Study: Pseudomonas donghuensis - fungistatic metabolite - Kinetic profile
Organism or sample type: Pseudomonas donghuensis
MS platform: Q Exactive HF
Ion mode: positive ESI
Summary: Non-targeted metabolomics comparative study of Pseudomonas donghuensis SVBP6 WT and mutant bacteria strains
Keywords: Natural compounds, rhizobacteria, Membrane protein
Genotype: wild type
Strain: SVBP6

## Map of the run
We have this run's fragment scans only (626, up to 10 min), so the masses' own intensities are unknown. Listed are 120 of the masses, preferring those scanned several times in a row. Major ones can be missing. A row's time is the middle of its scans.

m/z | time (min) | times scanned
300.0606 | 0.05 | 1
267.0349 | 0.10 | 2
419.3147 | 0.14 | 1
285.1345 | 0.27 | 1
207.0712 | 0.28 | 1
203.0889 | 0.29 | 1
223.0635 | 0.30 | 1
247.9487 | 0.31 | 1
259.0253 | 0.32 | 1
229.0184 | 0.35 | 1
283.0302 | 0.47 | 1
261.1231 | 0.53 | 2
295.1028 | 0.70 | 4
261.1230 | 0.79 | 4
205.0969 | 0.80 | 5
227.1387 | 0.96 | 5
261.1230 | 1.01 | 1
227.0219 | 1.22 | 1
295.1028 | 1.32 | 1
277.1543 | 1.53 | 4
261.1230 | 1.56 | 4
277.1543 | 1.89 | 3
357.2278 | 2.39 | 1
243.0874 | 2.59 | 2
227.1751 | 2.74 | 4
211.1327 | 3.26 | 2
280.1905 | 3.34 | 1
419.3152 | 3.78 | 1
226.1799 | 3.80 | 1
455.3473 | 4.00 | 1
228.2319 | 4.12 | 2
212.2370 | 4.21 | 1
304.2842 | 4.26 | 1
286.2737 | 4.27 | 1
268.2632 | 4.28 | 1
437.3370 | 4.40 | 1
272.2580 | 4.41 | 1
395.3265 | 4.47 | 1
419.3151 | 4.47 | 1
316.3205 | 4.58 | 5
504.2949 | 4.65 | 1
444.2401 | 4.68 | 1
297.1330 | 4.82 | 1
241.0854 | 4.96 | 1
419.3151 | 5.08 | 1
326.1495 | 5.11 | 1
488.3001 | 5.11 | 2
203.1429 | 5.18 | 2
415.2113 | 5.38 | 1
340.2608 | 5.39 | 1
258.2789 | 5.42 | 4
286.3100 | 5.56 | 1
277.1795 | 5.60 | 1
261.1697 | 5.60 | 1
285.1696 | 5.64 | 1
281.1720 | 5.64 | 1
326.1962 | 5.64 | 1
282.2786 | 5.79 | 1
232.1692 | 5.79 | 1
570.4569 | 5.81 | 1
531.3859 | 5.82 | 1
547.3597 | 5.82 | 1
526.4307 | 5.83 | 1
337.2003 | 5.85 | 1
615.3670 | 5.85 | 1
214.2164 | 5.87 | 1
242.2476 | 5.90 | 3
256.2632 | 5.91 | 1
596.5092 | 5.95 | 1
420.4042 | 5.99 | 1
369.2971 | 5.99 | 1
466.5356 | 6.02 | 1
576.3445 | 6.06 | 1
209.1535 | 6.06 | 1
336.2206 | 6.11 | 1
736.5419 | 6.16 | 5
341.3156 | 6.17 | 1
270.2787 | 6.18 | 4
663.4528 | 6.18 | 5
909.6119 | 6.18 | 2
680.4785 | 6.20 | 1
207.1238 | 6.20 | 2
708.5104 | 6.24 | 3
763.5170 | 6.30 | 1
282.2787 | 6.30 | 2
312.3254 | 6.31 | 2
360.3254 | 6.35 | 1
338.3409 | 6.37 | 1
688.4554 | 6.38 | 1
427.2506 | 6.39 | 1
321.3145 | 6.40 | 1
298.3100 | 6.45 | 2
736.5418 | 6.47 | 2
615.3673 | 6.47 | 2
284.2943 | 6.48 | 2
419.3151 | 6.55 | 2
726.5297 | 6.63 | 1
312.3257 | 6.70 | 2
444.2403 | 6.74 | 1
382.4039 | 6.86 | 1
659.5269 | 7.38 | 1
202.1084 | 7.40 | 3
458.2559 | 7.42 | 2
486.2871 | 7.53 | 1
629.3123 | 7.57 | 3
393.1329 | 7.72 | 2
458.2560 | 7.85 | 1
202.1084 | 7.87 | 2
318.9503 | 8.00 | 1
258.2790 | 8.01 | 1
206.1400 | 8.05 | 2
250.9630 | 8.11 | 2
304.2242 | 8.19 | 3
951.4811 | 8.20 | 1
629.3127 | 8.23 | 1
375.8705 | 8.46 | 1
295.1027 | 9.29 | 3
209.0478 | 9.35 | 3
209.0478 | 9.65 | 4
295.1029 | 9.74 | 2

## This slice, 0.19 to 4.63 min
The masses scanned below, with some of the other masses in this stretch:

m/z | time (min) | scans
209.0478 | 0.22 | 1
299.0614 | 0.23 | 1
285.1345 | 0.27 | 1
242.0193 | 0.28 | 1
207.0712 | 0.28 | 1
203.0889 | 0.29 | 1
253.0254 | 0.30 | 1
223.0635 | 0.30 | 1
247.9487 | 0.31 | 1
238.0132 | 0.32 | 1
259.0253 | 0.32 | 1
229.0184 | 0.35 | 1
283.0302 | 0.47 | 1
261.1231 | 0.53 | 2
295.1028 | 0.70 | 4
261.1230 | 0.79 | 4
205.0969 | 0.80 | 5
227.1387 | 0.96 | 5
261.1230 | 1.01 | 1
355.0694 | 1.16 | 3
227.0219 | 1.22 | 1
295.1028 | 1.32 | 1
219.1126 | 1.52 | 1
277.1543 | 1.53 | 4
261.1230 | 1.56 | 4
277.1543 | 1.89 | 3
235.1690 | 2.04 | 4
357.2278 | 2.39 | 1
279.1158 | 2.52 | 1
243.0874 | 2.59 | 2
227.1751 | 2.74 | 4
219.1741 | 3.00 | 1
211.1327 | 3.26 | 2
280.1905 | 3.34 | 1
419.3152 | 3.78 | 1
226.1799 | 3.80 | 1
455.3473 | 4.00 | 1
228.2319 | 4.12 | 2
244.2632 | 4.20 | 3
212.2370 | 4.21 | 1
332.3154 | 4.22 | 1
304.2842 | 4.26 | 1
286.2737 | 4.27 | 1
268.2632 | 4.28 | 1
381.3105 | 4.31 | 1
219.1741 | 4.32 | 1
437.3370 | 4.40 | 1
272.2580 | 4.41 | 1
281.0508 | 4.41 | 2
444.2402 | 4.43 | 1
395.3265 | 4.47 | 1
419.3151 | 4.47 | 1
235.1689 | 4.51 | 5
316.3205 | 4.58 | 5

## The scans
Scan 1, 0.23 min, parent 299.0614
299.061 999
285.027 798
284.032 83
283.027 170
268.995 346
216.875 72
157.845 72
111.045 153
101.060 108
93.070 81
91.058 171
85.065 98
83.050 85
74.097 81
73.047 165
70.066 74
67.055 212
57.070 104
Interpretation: By mass alone: 93.070 C7H9+, 85.065 C5H9O+, 74.097 C4H12N+. Formula: undetermined. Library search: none.

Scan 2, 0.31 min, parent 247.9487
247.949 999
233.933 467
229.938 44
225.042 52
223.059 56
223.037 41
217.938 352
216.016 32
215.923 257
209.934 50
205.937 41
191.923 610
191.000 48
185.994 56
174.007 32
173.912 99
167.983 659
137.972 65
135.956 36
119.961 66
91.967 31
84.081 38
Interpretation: Reads as inorganic or metal-containing ion. Estimated probability 0.80.

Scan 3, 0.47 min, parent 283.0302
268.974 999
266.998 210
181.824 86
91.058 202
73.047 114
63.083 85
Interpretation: Reads as inorganic or metal-containing ion. Estimated probability 0.80.

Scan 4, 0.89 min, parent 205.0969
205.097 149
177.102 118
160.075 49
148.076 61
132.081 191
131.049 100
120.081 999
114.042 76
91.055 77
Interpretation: [M+H]+ of C11H12N2O2; a weak lead is O=C1CNC(=O)C(Cc2ccccc2)N1 or something close to it. Estimated probability 0.58. Class: Carboxylic acids and derivatives.
Peaks:
  91.055 C7H7+
  120.081 C8H10N+ (C3H3NO2 lost)
  131.049 C9H7O+ (C2H6N2O lost)
  132.081 C9H10N+ (C2H3NO2 lost)
  148.076 C9H10NO+ (C2H3NO lost)
  160.075 C10H10NO+ (CH3NO lost)
  177.102 C10H13N2O+ (CO lost)
  205.097 C11H13N2O2+ precursor

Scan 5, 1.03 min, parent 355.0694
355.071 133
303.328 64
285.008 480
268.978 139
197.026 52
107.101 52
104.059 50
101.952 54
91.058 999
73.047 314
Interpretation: Reads as siloxane background ion. Estimated probability 0.95.

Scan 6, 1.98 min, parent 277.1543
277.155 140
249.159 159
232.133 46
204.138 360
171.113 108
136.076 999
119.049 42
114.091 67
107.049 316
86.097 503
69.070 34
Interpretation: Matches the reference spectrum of Cyclo(Tyr-Leu). Formula C15H20N2O3, ion [M+H]+, structure CC(C)CC1NC(=O)C(Cc2ccc(O)cc2)NC1=O. Isomers are not excluded. Compound class: Carboxylic acids and derivatives.
Peaks:
  69.070 C5H9+
  86.097 C5H12N+
  107.049 C7H7O+
  114.091 C6H12NO+
  119.049 C8H7O+
  136.076 C8H10NO+
  171.113 C8H15N2O2+
  204.138 C13H18NO+ (C2H3NO2 lost)
  232.133 C14H18NO2+ (CH3NO lost)
  249.159 C14H21N2O2+ (CO lost)
  277.155 C15H21N2O3+ precursor

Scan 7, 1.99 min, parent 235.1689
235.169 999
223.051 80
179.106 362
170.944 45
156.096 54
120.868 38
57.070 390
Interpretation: C15H23O2+; most likely C15H22O2 as [M+H]+. No structure assigned. Estimated probability 0.97.
Peaks:
  57.070 C4H9+
  179.106 C11H15O2+ (C4H8 lost)
  235.169 C15H23O2+ precursor
Chance of each structure for C15H22O2 [M+H]+:
  3,5-Ditert-butyl-4-hydroxybenzaldehyde, CC(C)(C)c1cc(C=O)cc(C(C)(C)C)c1O, p=0.47
  3,5-Di-tert-butylsalicylaldehyde, CC(C)(C)c1cc(C=O)c(O)c(C(C)(C)C)c1, p=0.04
  other, p=0.49

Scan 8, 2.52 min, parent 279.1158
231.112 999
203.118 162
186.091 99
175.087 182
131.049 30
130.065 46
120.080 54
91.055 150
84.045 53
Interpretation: C14H19N2O2S+; most likely C14H18N2O2S as [M+H]+. No structure assigned. Estimated probability 1.00. Class: Carboxylic acids and derivatives.
Peaks:
  84.045 C4H6NO+
  91.055 C7H7+
  120.080 C8H10N+
  130.065 C9H8N+
  175.087 C10H11N2O+
  186.091 C12H12NO+ (C2H7NOS lost)
  203.118 C12H15N2O+ (C2H4OS lost)
  231.112 C13H15N2O2+ (CH4S lost)
Chance of each structure for C14H18N2O2S [M+H]+:
  3-benzyl-6-(2-methylsulfanylethyl)piperazine-2,5-dione, CSCCC1NC(=O)C(Cc2ccccc2)NC1=O (in silico), p=0.21
  other, p=0.79

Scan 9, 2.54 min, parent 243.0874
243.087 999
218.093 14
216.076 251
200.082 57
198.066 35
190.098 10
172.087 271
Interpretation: [M+H]+, C12H10N4O2, Cc1cc2nc3nc(O)nc(O)c3nc2cc1C, lumichrome [level 2] Stereochemistry is not determined. Compound class: Pteridines and derivatives.
Peaks:
  172.087 C10H10N3+ (C2HNO2 lost)
  198.066 C11H8N3O+ (CH3NO lost)
  200.082 C11H10N3O+ (HNCO lost)
  216.076 C11H10N3O2+ (HCN lost)
  243.087 C12H11N4O2+ precursor

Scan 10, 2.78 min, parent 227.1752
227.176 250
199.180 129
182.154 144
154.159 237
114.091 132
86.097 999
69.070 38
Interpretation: Composition C12H23N2O2+; not identified further. Estimated probability 1.00. Class: Carboxylic acids and derivatives.
Peaks:
  86.097 C5H12N+
  114.091 C6H12NO+
  154.159 C10H20N+ (C2H3NO2 lost)
  182.154 C11H20NO+ (CH3NO lost)
  199.180 C11H23N2O+ (CO lost)
  227.176 C12H23N2O2+ precursor

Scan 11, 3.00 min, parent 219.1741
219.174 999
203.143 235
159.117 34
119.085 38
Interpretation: Composition C15H23O+; not identified further. Estimated probability 1.00.
Peaks:
  119.085 C9H11+
  159.117 C12H15+ (C3H8O lost)
  203.143 C14H19O+ (CH4 lost)
  219.174 C15H23O+ precursor

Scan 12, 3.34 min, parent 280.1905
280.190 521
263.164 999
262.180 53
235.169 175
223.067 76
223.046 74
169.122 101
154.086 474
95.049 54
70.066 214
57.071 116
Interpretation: C16H26NO3+; most likely C16H25NO3 as [M+H]+. No structure assigned. Estimated probability 0.75.
Peaks:
  57.071 C4H9+
  70.066 C4H8N+
  95.049 C6H7O+
  154.086 C8H12NO2+
  169.122 C10H17O2+
  235.169 C15H23O2+ (CH3NO lost)
  262.180 C16H24NO2+ (H2O lost)
  263.164 C16H23O3+ (NH3 lost)
  280.190 C16H26NO3+ precursor
Chance of each structure for C16H25NO3 [M+H]+:
  CCCCCCCc1cc(O)c(C2CCCN2)c(=O)o1 (in silico), p=0.15
  CCCCCCCC1=CC(=O)C2C(=O)NCCCC2O1 (in silico), p=0.04
  other, p=0.81

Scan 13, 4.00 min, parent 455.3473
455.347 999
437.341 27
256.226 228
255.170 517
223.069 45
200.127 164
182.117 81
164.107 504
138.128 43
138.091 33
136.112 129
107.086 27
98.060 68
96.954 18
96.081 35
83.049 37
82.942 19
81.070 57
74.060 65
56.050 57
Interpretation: Composition C25H47N2O5+; not identified further. Estimated probability 0.98.
Peaks:
  56.050 C3H6N+
  74.060 C3H8NO+
  81.070 C6H9+
  83.049 C5H7O+
  96.081 C6H10N+
  98.060 C5H8NO+
  107.086 C8H11+
  136.112 C9H14N+
  138.091 C8H12NO+
  138.128 C9H16N+
  164.107 C10H14NO+
  182.117 C10H16NO2+
  200.127 C10H18NO3+
  255.170 C13H23N2O3+
  256.226 C15H30NO2+
  455.347 C25H47N2O5+ precursor

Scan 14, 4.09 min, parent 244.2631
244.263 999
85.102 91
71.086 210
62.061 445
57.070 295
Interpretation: C15H34NO+; most likely C15H33NO as [M+H]+. No structure assigned. Estimated probability 0.99.
Peaks:
  57.070 C4H9+
  62.061 C2H8NO+
  71.086 C5H11+
  85.102 C6H13+
  244.263 C15H34NO+ precursor
Chance of each structure for C15H33NO [M+H]+:
  2-(tridecan-2-ylamino)ethanol, CCCCCCCCCCCC(C)NCCO, p=0.16
  other, p=0.84

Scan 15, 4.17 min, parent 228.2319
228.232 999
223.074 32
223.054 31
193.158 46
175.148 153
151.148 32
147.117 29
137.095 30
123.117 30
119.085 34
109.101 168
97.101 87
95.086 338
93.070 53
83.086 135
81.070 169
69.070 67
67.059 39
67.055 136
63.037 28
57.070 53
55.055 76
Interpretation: Composition C14H30NO+; not identified further. Estimated probability 0.97.
Peaks:
  55.055 C4H7+
  57.070 C4H9+
  67.055 C5H7+
  69.070 C5H9+
  81.070 C6H9+
  83.086 C6H11+
  93.070 C7H9+
  95.086 C7H11+
  97.101 C7H13+
  109.101 C8H13+
  123.117 C9H15+
  151.148 C11H19+
  228.232 C14H30NO+ precursor

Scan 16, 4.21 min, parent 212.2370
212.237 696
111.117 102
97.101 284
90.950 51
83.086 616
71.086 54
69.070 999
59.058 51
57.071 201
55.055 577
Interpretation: Composition C14H30N+; not identified further. Estimated probability 1.00.
Peaks:
  55.055 C4H7+
  57.071 C4H9+
  69.070 C5H9+
  71.086 C5H11+
  83.086 C6H11+
  97.101 C7H13+
  111.117 C8H15+
  212.237 C14H30N+ precursor

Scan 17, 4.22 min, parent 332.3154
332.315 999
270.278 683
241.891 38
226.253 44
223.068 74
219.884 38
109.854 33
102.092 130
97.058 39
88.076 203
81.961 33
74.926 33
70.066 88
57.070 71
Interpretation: C19H42NO3+; most likely C19H41NO3 as [M+H]+. No structure assigned. Estimated probability 0.89. Class: Organonitrogen compounds.
Peaks:
  57.070 C4H9+
  70.066 C4H8N+
  88.076 C4H10NO+
  102.092 C5H12NO+
  226.253 C15H32N+
  270.278 C17H36NO+ (C2H6O2 lost)
  332.315 C19H42NO3+ precursor
Chance of each structure for C19H41NO3 [M+H]+:
  CCCCCCCCCCCCCN(CCO)CCOCCO (in silico), p=0.20
  other, p=0.80

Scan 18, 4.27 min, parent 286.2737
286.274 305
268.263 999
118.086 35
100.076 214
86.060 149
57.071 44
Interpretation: C17H36NO2+; most likely C17H35NO2 as [M+H]+. No structure assigned. Estimated probability 0.90.
Peaks:
  57.071 C4H9+
  86.060 C4H8NO+
  100.076 C5H10NO+
  268.263 C17H34NO+ (H2O lost)
  286.274 C17H36NO2+ precursor

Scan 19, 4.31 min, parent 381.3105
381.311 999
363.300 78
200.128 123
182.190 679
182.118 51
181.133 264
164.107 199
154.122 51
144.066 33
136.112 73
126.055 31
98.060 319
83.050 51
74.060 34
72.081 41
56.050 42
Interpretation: C22H41N2O3+; most likely C22H40N2O3 as [M+H]+. No structure assigned. Estimated probability 0.87.
Peaks:
  56.050 C3H6N+
  72.081 C4H10N+
  74.060 C3H8NO+
  83.050 C5H7O+
  98.060 C5H8NO+
  126.055 C6H8NO2+
  136.112 C9H14N+
  144.066 C6H10NO3+
  154.122 C9H16NO+
  164.107 C10H14NO+
  181.133 C10H17N2O+
  182.118 C10H16NO2+
  182.190 C12H24N+
  200.128 C10H18NO3+
  363.300 C22H39N2O2+ (H2O lost)
  381.311 C22H41N2O3+ precursor
Chance of each structure for C22H40N2O3 [M+H]+:
  CC1(C)CC2(CC(C)(C)N1O)OC1(CCCCCCCCCCC1)NC2=O, p=0.29
  CC1(C)CC2(CC(C)(CO)N1)OC1(CCCCCCCCCCC1)NC2=O (in silico), p=0.04
  other, p=0.67

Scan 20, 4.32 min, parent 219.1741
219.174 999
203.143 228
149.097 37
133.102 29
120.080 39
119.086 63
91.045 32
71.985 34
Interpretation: Candidate ion formulas, none certain: C15H23O+ 0.75. Assuming C15H23O+: assigned ions: 203.143 C14H19O+, 133.102 C10H13+, 119.086 C9H11+. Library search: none.

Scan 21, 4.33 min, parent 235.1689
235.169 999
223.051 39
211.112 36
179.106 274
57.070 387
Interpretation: [M+H]+ of C15H22O2; a weak lead is 3,5-Ditert-butyl-4-hydroxybenzaldehyde, CC(C)(C)c1cc(C=O)cc(C(C)(C)C)c1O or something close to it. Estimated probability 0.52.
Peaks:
  57.070 C4H9+
  235.169 C15H23O2+ precursor
Chance of each structure for C15H22O2 [M+H]+:
  3,5-Ditert-butyl-4-hydroxybenzaldehyde, CC(C)(C)c1cc(C=O)cc(C(C)(C)C)c1O, p=0.45
  3,5-Di-tert-butylsalicylaldehyde, CC(C)(C)c1cc(C=O)c(O)c(C(C)(C)C)c1, p=0.10
  other, p=0.45

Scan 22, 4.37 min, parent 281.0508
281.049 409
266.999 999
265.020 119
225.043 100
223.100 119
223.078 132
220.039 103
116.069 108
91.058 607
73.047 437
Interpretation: Reads as siloxane background ion. Estimated probability 0.95.

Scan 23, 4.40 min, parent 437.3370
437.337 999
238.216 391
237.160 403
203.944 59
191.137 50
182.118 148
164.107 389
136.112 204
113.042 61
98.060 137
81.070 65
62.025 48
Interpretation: C25H45N2O4+; most likely C25H44N2O4 as [M+H]+. No structure assigned. Estimated probability 0.70.
Peaks:
  81.070 C6H9+
  98.060 C5H8NO+
  136.112 C9H14N+
  164.107 C10H14NO+
  182.118 C10H16NO2+
  237.160 C13H21N2O2+
  238.216 C15H28NO+
  437.337 C25H45N2O4+ precursor

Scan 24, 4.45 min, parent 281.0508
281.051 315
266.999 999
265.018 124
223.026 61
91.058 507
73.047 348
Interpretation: Reads as siloxane background ion. Estimated probability 0.95.

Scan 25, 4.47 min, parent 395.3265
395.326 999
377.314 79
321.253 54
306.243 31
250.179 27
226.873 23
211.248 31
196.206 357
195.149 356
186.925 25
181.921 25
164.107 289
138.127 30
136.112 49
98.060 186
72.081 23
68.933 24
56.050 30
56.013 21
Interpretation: Composition C23H43N2O3+; not identified further. Estimated probability 0.98.
Peaks:
  56.013 C2H2NO+
  56.050 C3H6N+
  72.081 C4H10N+
  98.060 C5H8NO+
  136.112 C9H14N+
  138.127 C9H16N+
  164.107 C10H14NO+
  195.149 C11H19N2O+
  196.206 C13H26N+
  306.243 C19H32NO2+ (C4H11NO lost)
  321.253 C19H33N2O2+ (C4H10O lost)
  395.326 C23H43N2O3+ precursor
Chance of each structure for C23H42N2O3 [M+H]+:
  CN1C(=O)C2(CC(C)(C)N(O)C(C)(C)C2)OC12CCCCCCCCCCC2 (in silico), p=0.12
  other, p=0.88

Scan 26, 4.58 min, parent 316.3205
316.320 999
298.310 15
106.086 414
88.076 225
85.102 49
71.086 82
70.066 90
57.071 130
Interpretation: Composition C19H42NO2+; not identified further. Estimated probability 1.00.
Peaks:
  57.071 C4H9+
  71.086 C5H11+
  85.102 C6H13+
  316.320 C19H42NO2+ precursor

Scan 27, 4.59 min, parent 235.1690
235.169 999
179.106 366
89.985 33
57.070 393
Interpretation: Likely 3,5-Ditert-butyl-4-hydroxybenzaldehyde, CC(C)(C)c1cc(C=O)cc(C(C)(C)C)c1O or a close isomer (C15H22O2, [M+H]+). Estimated probability 0.84.
Peaks:
  57.070 C4H9+
  179.106 C11H15O2+ (C4H8 lost)
  235.169 C15H23O2+ precursor
Chance of each structure for C15H22O2 [M+H]+:
  3,5-Ditert-butyl-4-hydroxybenzaldehyde, CC(C)(C)c1cc(C=O)cc(C(C)(C)C)c1O, p=0.49
  3,5-Di-tert-butylsalicylaldehyde, CC(C)(C)c1cc(C=O)c(O)c(C(C)(C)C)c1, p=0.11
  other, p=0.40

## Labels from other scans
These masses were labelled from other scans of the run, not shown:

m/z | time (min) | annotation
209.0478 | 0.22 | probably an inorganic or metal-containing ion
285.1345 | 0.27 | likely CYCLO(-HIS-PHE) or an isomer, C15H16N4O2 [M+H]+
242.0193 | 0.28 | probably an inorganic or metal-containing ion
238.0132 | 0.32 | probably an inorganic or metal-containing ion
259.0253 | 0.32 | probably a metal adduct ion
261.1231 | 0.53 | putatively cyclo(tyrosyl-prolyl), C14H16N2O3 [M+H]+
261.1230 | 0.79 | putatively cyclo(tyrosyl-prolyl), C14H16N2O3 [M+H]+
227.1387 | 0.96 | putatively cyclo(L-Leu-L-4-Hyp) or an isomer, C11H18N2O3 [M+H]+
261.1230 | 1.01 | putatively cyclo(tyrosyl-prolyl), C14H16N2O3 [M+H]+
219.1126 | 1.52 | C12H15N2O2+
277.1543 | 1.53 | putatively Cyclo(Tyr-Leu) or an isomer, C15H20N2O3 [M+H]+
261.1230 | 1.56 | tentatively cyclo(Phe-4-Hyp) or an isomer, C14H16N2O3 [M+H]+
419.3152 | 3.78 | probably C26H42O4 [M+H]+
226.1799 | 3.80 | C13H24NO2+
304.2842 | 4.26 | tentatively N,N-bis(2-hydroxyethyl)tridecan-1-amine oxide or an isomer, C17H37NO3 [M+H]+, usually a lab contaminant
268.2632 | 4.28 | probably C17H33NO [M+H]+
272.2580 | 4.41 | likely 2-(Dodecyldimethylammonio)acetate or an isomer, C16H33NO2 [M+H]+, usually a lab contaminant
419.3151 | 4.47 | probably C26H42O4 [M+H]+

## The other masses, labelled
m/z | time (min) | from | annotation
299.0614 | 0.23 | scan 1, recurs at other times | not assigned (perhaps background, or a peak's tail)
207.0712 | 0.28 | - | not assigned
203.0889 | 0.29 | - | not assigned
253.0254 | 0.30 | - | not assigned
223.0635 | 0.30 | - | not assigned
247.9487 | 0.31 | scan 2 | probably an inorganic or metal-containing ion
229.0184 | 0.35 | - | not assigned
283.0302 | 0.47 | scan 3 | probably an inorganic or metal-containing ion
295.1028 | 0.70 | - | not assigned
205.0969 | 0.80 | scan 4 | tentatively O=C1CNC(=O)C(Cc2ccccc2)N1 or an isomer, C11H12N2O2 [M+H]+
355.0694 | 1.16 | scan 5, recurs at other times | probably a siloxane background ion (perhaps background, or a peak's tail)
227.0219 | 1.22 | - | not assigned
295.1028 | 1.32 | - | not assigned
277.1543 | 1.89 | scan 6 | putatively Cyclo(Tyr-Leu) or an isomer, C15H20N2O3 [M+H]+
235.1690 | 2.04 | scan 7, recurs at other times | probably C15H22O2 [M+H]+ (perhaps background, or a peak's tail)
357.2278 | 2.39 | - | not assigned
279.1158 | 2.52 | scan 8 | probably C14H18N2O2S [M+H]+
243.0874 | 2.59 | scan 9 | putatively lumichrome, C12H10N4O2 [M+H]+
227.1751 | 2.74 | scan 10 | C12H23N2O2+
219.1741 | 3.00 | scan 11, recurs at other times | C15H23O+ (perhaps background, or a peak's tail)
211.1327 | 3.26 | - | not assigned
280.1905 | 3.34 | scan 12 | probably C16H25NO3 [M+H]+
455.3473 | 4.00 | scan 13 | C25H47N2O5+
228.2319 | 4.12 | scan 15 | C14H30NO+
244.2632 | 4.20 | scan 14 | probably C15H33NO [M+H]+
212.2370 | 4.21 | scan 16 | C14H30N+
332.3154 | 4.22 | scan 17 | probably C19H41NO3 [M+H]+
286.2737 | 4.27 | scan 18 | probably C17H35NO2 [M+H]+
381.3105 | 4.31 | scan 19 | probably C22H40N2O3 [M+H]+
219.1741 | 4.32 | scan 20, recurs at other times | not assigned (perhaps background, or a peak's tail)
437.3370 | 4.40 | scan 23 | probably C25H44N2O4 [M+H]+
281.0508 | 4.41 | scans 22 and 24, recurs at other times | probably a siloxane background ion (perhaps background, or a peak's tail)
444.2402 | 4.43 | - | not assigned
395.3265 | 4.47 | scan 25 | C23H43N2O3+
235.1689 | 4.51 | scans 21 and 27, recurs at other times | likely 3,5-Ditert-butyl-4-hydroxybenzaldehyde or an isomer, C15H22O2 [M+H]+, usually a lab contaminant (perhaps background, or a peak's tail)
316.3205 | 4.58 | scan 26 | C19H42NO2+